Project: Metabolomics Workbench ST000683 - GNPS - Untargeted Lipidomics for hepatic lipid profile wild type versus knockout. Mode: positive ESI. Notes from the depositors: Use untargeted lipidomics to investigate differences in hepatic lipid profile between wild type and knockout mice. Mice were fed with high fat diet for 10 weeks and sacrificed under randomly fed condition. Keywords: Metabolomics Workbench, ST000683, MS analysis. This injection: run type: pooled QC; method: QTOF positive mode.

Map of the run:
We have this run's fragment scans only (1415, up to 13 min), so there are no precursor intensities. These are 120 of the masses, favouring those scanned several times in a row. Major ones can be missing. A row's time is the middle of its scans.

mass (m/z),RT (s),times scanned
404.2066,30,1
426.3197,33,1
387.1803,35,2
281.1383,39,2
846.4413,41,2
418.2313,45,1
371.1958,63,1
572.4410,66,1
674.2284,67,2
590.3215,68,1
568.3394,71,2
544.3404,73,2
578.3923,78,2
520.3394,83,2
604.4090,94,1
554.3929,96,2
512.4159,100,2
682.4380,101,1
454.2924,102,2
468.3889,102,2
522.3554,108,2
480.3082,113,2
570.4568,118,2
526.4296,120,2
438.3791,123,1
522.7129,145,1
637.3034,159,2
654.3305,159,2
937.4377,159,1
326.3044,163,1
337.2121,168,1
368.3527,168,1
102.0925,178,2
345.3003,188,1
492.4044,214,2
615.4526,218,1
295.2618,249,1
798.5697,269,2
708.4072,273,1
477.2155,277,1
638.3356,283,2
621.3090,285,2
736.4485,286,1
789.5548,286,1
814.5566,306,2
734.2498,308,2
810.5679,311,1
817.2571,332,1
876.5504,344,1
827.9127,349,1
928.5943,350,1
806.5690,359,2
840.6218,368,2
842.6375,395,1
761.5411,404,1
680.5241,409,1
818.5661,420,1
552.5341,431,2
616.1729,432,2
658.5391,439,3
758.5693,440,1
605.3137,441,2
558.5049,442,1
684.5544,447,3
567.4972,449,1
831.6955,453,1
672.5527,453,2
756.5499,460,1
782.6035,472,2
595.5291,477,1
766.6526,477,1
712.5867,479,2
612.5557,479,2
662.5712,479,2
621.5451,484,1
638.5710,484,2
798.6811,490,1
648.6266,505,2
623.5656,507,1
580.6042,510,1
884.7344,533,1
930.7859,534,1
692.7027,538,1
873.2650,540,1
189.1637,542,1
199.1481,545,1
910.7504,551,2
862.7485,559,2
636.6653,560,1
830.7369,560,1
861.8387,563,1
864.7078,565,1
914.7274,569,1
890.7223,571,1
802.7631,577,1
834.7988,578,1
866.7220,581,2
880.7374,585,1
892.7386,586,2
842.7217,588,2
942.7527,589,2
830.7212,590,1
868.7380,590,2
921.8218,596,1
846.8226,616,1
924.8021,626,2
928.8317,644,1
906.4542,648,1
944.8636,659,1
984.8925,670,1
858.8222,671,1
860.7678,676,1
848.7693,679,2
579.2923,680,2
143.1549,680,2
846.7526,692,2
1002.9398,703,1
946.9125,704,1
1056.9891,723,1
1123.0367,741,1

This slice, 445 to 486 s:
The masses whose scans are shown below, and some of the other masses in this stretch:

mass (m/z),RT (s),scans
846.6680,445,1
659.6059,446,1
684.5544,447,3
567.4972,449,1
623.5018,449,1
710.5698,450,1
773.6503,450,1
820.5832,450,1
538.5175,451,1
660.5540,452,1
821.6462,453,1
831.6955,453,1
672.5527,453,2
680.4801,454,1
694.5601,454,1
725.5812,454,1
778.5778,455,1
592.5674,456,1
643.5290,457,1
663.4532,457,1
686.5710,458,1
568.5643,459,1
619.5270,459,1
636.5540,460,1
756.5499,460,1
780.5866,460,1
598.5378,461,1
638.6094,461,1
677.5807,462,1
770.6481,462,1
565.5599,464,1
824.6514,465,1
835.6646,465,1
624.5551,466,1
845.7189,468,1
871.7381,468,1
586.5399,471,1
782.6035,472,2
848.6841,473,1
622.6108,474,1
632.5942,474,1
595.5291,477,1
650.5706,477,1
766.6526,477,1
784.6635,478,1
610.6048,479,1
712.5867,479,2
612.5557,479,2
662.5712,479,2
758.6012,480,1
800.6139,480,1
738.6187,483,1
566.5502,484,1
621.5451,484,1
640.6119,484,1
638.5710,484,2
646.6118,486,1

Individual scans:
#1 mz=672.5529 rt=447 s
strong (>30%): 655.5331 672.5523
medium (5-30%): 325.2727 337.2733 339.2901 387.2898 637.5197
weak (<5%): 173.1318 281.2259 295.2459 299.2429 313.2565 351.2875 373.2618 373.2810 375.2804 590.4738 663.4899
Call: Level 3: DG 39:6 | C42H70O5 | [M+NH4]+.
Peak assignments: 173.1318 = C13H17+; 281.2259 = C21H29+; 325.2727 = C20H37O3+; 337.2733 = C21H37O3+; 339.2901 = C21H39O3+; 351.2875 = C22H39O3+; 387.2898 = C25H39O3+; 637.5197 = C42H69O4+ (loss of H2O + NH3); 655.5331 = C42H71O5+ (loss of NH3); 672.5523 = C42H74NO5+ (precursor)

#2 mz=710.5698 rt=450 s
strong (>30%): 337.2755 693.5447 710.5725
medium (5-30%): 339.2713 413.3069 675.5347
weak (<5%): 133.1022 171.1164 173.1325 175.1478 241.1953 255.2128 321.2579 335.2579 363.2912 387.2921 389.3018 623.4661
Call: The fragments point to diacylglycerol: DG 18:2_24:6, C45H72O5, [M+NH4]+.
Peak assignments: 241.1953 = C18H25+; 321.2579 = C24H33+; 337.2755 = C21H37O3+; 363.2912 = C23H39O3+; 413.3069 = C27H41O3+; 675.5347 = C45H71O4+ (loss of H2O + NH3); 693.5447 = C45H73O5+ (loss of NH3); 710.5725 = C45H76NO5+ (precursor)

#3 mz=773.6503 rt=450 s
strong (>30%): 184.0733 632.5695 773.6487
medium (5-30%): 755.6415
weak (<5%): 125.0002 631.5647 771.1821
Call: SM 39:1;O2, C44H89N2O6P, [M+H]+; sphingomyelin by its class-specific fragments.
Peak assignments: 125.0002 = C2H6O4P+; 184.0733 = C5H15NO4P+; 755.6415 = C44H88N2O5P+ (loss of H2O); 773.6487 = C44H90N2O6P+ (precursor)

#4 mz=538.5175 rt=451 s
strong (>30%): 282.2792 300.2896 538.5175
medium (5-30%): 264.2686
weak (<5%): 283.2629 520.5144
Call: Ion C34H68NO3+, likely [M+H]+ of C34H67NO3; structure open. Class: Fatty Acyls.
Peak assignments: 264.2686 = C18H34N+; 282.2792 = C18H36NO+; 300.2896 = C18H38NO2+; 538.5175 = C34H68NO3+ (precursor)
Ranked candidates for C34H67NO3 [M+H]+: 2-(hexadecanoylamino)ethyl hexadecanoate, CCCCCCCCCCCCCCCC(=O)NCCOC(=O)CCCCCCCCCCCCCCC, p=0.28; N-hexadecanoyl-N-(2-hydroxyethyl)hexadecanamide, CCCCCCCCCCCCCCCC(=O)N(CCO)C(=O)CCCCCCCCCCCCCCC, p=0.18; 2-(2-heptylnonanoylamino)ethyl 2-hexyldecanoate, CCCCCCCCC(CCCCCC)C(=O)OCCNC(=O)C(CCCCCCC)CCCCCCC, p=0.04; not listed, p=0.50

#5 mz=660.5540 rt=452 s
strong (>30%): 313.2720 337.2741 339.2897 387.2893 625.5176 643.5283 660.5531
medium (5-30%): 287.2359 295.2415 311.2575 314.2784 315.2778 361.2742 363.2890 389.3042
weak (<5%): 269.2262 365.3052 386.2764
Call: diacylglycerol; DG 38:5; C41H70O5; [M+NH4]+.
Peak assignments: 269.2262 = C20H29+; 287.2359 = C20H31O+; 295.2415 = C22H31+; 311.2575 = C19H35O3+; 313.2720 = C19H37O3+; 337.2741 = C21H37O3+; 339.2897 = C21H39O3+; 361.2742 = C23H37O3+; 363.2890 = C23H39O3+; 387.2893 = C25H39O3+; 389.3042 = C25H41O3+; 625.5176 = C41H69O4+ (loss of H2O + NH3); 643.5283 = C41H71O5+ (loss of NH3); 660.5531 = C41H74NO5+ (precursor)

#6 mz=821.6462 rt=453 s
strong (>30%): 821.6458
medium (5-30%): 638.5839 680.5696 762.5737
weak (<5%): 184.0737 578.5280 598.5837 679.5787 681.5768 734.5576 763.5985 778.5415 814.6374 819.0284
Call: Ion C46H91N2NaO6P+, likely [M+Na]+ of C46H91N2O6P; structure open.
Peak assignments: 680.5696 = C39H80NNaO4P+ (loss of C7H11NO2); 762.5737 = C43H82NNaO6P+ (loss of C3H9N); 763.5985 = C44H85NaO6P+ (loss of C2H6N2); 821.6458 = C46H91N2NaO6P+ (precursor)

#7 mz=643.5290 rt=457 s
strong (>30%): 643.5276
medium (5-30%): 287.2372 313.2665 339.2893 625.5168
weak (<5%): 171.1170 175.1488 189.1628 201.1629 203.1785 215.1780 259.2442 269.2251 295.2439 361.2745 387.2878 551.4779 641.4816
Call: Comes out with scan 5, and the two masses fit one molecule, C41H70O5, as [M+NH4]+ there and [M+H]+ here. That would make the ion C41H71O5+.
Peak assignments: 175.1488 = C13H19+; 189.1628 = C14H21+; 201.1629 = C15H21+; 203.1785 = C15H23+; 269.2251 = C20H29+; 287.2372 = C20H31O+; 295.2439 = C22H31+; 339.2893 = C21H39O3+; 361.2745 = C23H37O3+; 387.2878 = C25H39O3+; 625.5168 = C41H69O4+ (loss of H2O); 643.5276 = C41H71O5+ (precursor)

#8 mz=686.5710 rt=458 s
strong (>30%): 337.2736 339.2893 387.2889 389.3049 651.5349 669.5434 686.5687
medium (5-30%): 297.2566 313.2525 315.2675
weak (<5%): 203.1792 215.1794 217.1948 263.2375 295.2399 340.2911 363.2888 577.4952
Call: diacylglycerol; DG 40:6; C43H72O5; [M+NH4]+.
Peak assignments: 297.2566 = C22H33+; 313.2525 = C22H33O+; 315.2675 = C22H35O+; 337.2736 = C21H37O3+; 339.2893 = C21H39O3+; 387.2889 = C25H39O3+; 389.3049 = C25H41O3+; 651.5349 = C43H71O4+ (loss of H2O + NH3); 669.5434 = C43H73O5+ (loss of NH3); 686.5687 = C43H76NO5+ (precursor)

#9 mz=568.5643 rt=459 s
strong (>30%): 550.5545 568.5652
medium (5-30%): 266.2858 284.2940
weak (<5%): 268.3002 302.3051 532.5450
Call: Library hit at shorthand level: Cer 36:0;O2 | C36H73NO3 | [M+H]+. Only the total of carbons and double bonds is known.
Peak assignments: 266.2858 = C18H36N+; 284.2940 = C18H38NO+; 302.3051 = C18H40NO2+; 532.5450 = C36H70NO+ (loss of 2 H2O); 550.5545 = C36H72NO2+ (loss of H2O); 568.5652 = C36H74NO3+ (precursor)

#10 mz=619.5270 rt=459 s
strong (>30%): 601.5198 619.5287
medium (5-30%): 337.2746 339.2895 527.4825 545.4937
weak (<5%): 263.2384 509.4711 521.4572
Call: Ion C39H71O5+, likely [M+H]+ of C39H70O5; structure open. Class: Glycerolipids.
Peak assignments: 337.2746 = C21H37O3+; 339.2895 = C21H39O3+; 509.4711 = C36H61O+; 527.4825 = C36H63O2+ (loss of C3H8O3); 545.4937 = C36H65O3+ (loss of C3H6O2); 601.5198 = C39H69O4+ (loss of H2O); 619.5287 = C39H71O5+ (precursor)

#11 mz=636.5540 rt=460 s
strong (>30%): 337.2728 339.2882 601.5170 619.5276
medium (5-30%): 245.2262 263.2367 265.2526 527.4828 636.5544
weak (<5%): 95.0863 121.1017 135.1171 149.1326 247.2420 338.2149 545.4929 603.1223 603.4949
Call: Appears at about the same time as scan 10, and together they fit one molecule, C39H70O5, as [M+H]+ there and [M+NH4]+ here. DG 18:1_18:2, C39H70O5, [M+NH4]+; diacylglycerol by its class-specific fragments.
Peak assignments: 245.2262 = C18H29+; 247.2420 = C18H31+; 263.2367 = C18H31O+; 265.2526 = C18H33O+; 337.2728 = C21H37O3+; 339.2882 = C21H39O3+; 527.4828 = C36H63O2+; 545.4929 = C36H65O3+ (loss of C3H9NO2); 601.5170 = C39H69O4+ (loss of H2O + NH3); 619.5276 = C39H71O5+ (loss of NH3); 636.5544 = C39H74NO5+ (precursor)

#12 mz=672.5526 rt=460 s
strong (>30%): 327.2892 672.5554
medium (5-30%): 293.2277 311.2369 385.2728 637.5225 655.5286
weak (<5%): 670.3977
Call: The fragments point to diacylglycerol: DG 17:0_22:6, C42H70O5, [M+NH4]+.
Peak assignments: 293.2277 = C22H29+; 311.2369 = C22H31O+; 327.2892 = C20H39O3+; 385.2728 = C25H37O3+; 637.5225 = C42H69O4+ (loss of H2O + NH3); 655.5286 = C42H71O5+ (loss of NH3); 672.5554 = C42H74NO5+ (precursor)

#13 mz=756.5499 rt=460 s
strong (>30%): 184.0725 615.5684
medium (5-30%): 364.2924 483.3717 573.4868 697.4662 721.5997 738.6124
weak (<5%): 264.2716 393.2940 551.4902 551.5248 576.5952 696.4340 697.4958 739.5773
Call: Level 3: PC 34:3 | C42H78NO8P | [M+H]+. Sum composition; the individual chains are not resolved.
Peak assignments: 184.0725 = C5H15NO4P+; 573.4868 = C37H65O4+ (loss of C5H14NO4P); 615.5684 = C41H75O3+ (loss of CH4NO5P)

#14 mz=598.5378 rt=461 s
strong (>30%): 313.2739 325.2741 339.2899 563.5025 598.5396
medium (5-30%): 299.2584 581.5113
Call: Lipid: DG 33:1 (C36H68O5, [M+NH4]+). Only the total of carbons and double bonds is known.
Peak assignments: 299.2584 = C18H35O3+; 313.2739 = C19H37O3+; 325.2741 = C20H37O3+; 339.2899 = C21H39O3+; 563.5025 = C36H67O4+ (loss of H2O + NH3); 581.5113 = C36H69O5+ (loss of NH3); 598.5396 = C36H72NO5+ (precursor)

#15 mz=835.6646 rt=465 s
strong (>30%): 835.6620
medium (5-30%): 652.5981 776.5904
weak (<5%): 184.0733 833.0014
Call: Lipid SM 42:2;O2 (C47H93N2O6P, [M+Na]+); chains and positions are not fixed.
Peak assignments: 776.5904 = C44H84NNaO6P+ (loss of C3H9N); 835.6620 = C47H93N2NaO6P+ (precursor)

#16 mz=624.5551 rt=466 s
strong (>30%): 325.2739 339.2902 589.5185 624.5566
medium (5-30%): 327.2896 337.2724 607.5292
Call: Lipid: DG 17:1_18:1 (C38H70O5, [M+NH4]+).
Peak assignments: 325.2739 = C20H37O3+; 327.2896 = C20H39O3+; 337.2724 = C21H37O3+; 339.2902 = C21H39O3+; 589.5185 = C38H69O4+ (loss of H2O + NH3); 607.5292 = C38H71O5+ (loss of NH3); 624.5566 = C38H74NO5+ (precursor)

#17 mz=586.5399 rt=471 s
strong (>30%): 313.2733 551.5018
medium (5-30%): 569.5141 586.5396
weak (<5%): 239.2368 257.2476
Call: [M+NH4]+ of DG 16:0_16:0, C35H68O5 (rule-based lipid annotation). The spectrum gives chain length, not branching or attachment site.
Peak assignments: 313.2733 = C19H37O3+; 551.5018 = C35H67O4+ (loss of H2O + NH3); 569.5141 = C35H69O5+ (loss of NH3); 586.5396 = C35H72NO5+ (precursor)

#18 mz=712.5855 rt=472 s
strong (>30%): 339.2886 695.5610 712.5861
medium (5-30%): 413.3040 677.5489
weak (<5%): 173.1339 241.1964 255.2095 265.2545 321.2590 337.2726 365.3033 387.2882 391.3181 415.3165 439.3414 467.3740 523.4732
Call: Fragments are those of a diacylglycerol. Mass fits DG 18:1_24:6, C45H74O5, as [M+NH4]+.
Peak assignments: 321.2590 = C24H33+; 337.2726 = C21H37O3+; 339.2886 = C21H39O3+; 413.3040 = C27H41O3+; 677.5489 = C45H73O4+ (loss of H2O + NH3); 695.5610 = C45H75O5+ (loss of NH3); 712.5861 = C45H78NO5+ (precursor)

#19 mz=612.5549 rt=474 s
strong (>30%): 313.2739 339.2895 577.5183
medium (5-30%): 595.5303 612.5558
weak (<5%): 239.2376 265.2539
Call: Lipid: DG 16:0_18:1 (C37H70O5, [M+NH4]+). Double-bond positions are not determined.
Peak assignments: 313.2739 = C19H37O3+; 339.2895 = C21H39O3+; 577.5183 = C37H69O4+ (loss of H2O + NH3); 595.5303 = C37H71O5+ (loss of NH3); 612.5558 = C37H74NO5+ (precursor)

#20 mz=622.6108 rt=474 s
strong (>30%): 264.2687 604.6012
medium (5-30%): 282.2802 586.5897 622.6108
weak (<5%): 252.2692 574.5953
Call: Level 3: Cer 18:1;O2/22:0 | C40H79NO3 | [M+H]+.
Peak assignments: 264.2687 = C18H34N+; 282.2802 = C18H36NO+; 586.5897 = C40H76NO+ (loss of 2 H2O); 604.6012 = C40H78NO2+ (loss of H2O); 622.6108 = C40H80NO3+ (precursor)

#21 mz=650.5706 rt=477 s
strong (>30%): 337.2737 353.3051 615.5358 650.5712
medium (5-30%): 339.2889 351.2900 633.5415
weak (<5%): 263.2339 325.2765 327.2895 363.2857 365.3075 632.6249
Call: diacylglycerol; DG 37:3; C40H72O5; [M+NH4]+.
Peak assignments: 337.2737 = C21H37O3+; 339.2889 = C21H39O3+; 351.2900 = C22H39O3+; 353.3051 = C22H41O3+; 615.5358 = C40H71O4+ (loss of H2O + NH3); 650.5712 = C40H76NO5+ (precursor)

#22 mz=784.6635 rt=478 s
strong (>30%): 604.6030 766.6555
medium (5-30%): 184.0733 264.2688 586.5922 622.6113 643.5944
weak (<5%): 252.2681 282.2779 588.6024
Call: Ion C46H90NO8+, likely [M+H]+ of C46H89NO8; structure open. Class: Sphingolipids.
Peak assignments: 264.2688 = C18H34N+; 586.5922 = C40H76NO+ (loss of C6H14O7); 604.6030 = C40H78NO2+ (loss of C6H12O6); 622.6113 = C40H80NO3+ (loss of C6H10O5); 766.6555 = C46H88NO7+ (loss of H2O)

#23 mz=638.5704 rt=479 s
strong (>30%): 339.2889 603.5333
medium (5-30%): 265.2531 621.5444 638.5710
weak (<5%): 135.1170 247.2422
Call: [M+NH4]+ of DG 18:1_18:1, C39H72O5 (rule-based lipid annotation).
Peak assignments: 265.2531 = C18H33O+; 339.2889 = C21H39O3+; 603.5333 = C39H71O4+ (loss of H2O + NH3); 621.5444 = C39H73O5+ (loss of NH3); 638.5710 = C39H76NO5+ (precursor)

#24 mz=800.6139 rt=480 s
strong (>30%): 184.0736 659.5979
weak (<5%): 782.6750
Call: Ion formula C45H87NO8P+; adduct and structure open. Class: Glycerophospholipids.
Peak assignments: 184.0736 = C5H15NO4P+; 659.5979 = C43H79O4+ (loss of C2H8NO4P)

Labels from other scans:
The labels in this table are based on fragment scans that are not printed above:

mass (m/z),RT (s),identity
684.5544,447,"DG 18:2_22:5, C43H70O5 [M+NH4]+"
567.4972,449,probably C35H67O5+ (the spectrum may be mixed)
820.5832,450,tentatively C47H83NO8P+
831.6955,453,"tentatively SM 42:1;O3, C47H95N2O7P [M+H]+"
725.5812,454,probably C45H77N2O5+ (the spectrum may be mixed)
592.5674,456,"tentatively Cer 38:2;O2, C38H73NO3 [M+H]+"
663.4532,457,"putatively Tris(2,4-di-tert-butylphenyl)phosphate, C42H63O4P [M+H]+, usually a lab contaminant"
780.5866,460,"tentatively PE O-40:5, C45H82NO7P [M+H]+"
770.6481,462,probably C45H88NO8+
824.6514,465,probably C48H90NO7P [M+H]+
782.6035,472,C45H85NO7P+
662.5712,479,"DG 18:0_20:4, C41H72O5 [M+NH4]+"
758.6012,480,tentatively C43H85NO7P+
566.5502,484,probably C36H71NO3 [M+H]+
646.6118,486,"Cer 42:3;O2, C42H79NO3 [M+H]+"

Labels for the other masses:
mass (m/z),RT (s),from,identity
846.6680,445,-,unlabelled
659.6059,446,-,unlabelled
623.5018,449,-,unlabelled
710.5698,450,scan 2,"DG 18:2_24:6, C45H72O5 [M+NH4]+"
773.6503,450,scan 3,"SM 39:1;O2, C44H89N2O6P [M+H]+"
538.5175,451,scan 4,probably C34H67NO3 [M+H]+
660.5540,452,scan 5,"DG 38:5, C41H70O5 [M+NH4]+"
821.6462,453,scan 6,probably C46H91N2O6P [M+Na]+
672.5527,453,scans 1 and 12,"DG 39:6, C42H70O5 [M+NH4]+"
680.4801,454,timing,"probably [M+NH4]+ of the molecule that gives 663.4532 (putatively Tris(2,4-di-tert-butylphenyl)phosphate), usually a lab contaminant"
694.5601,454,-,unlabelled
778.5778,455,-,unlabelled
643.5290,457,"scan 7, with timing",probably [M+H]+ of the molecule that gives 660.5540 (DG 38:5)
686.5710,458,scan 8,"DG 40:6, C43H72O5 [M+NH4]+"
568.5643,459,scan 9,"putatively Cer 36:0;O2, C36H73NO3 [M+H]+"
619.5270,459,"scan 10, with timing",probably [M+H]+ of the molecule that gives 636.5540 (DG 18:1_18:2)
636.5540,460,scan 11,"DG 18:1_18:2, C39H70O5 [M+NH4]+"
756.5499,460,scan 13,"PC 34:3, C42H78NO8P [M+H]+"
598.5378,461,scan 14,"DG 33:1, C36H68O5 [M+NH4]+"
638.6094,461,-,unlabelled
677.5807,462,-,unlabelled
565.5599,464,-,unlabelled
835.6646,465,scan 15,"SM 42:2;O2, C47H93N2O6P [M+Na]+"
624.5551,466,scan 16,"DG 17:1_18:1, C38H70O5 [M+NH4]+"
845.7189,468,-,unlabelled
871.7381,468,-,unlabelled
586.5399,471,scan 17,"DG 16:0_16:0, C35H68O5 [M+NH4]+"
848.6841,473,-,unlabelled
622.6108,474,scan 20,"Cer 18:1;O2/22:0, C40H79NO3 [M+H]+"
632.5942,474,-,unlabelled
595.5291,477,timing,probably [M+H]+ of the molecule that gives 612.5557 (DG 16:0_18:1)
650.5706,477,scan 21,"DG 37:3, C40H72O5 [M+NH4]+"
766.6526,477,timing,probably [M+H-H2O]+ of the molecule that gives 784.6635 (C46H89NO8)
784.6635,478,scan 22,probably C46H89NO8 [M+H]+
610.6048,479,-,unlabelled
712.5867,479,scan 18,"DG 18:1_24:6, C45H74O5 [M+NH4]+"
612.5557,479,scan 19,"DG 16:0_18:1, C37H70O5 [M+NH4]+"
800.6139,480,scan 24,C45H87NO8P+
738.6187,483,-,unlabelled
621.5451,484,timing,probably [M+H]+ of the molecule that gives 638.5710 (DG 18:1_18:1)
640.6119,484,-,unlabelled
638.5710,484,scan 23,"DG 18:1_18:1, C39H72O5 [M+NH4]+"

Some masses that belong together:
- At 452 s, 2 masses probably come from one molecule, DG 38:5 (C41H70O5): 660.5540 [M+NH4]+ and 643.5290 [M+H]+.
- At 457 s, 2 masses probably come from one molecule, putatively Tris(2,4-di-tert-butylphenyl)phosphate (C42H63O4P), usually a lab contaminant: 663.4532 [M+H]+ and 680.4801 [M+NH4]+.
- At 460 s, 2 masses probably come from one molecule, DG 18:1_18:2 (C39H70O5): 636.5540 [M+NH4]+ and 619.5270 [M+H]+.
- At 478 s, 2 masses probably come from one molecule, C46H89NO8: 784.6635 [M+H]+ and 766.6526 [M+H-H2O]+.
- At 479 s, 2 masses probably come from one molecule, DG 16:0_18:1 (C37H70O5): 612.5557 [M+NH4]+ and 595.5291 [M+H]+.
- At 484 s, 2 masses probably come from one molecule, DG 18:1_18:1 (C39H72O5): 638.5710 [M+NH4]+ and 621.5451 [M+H]+.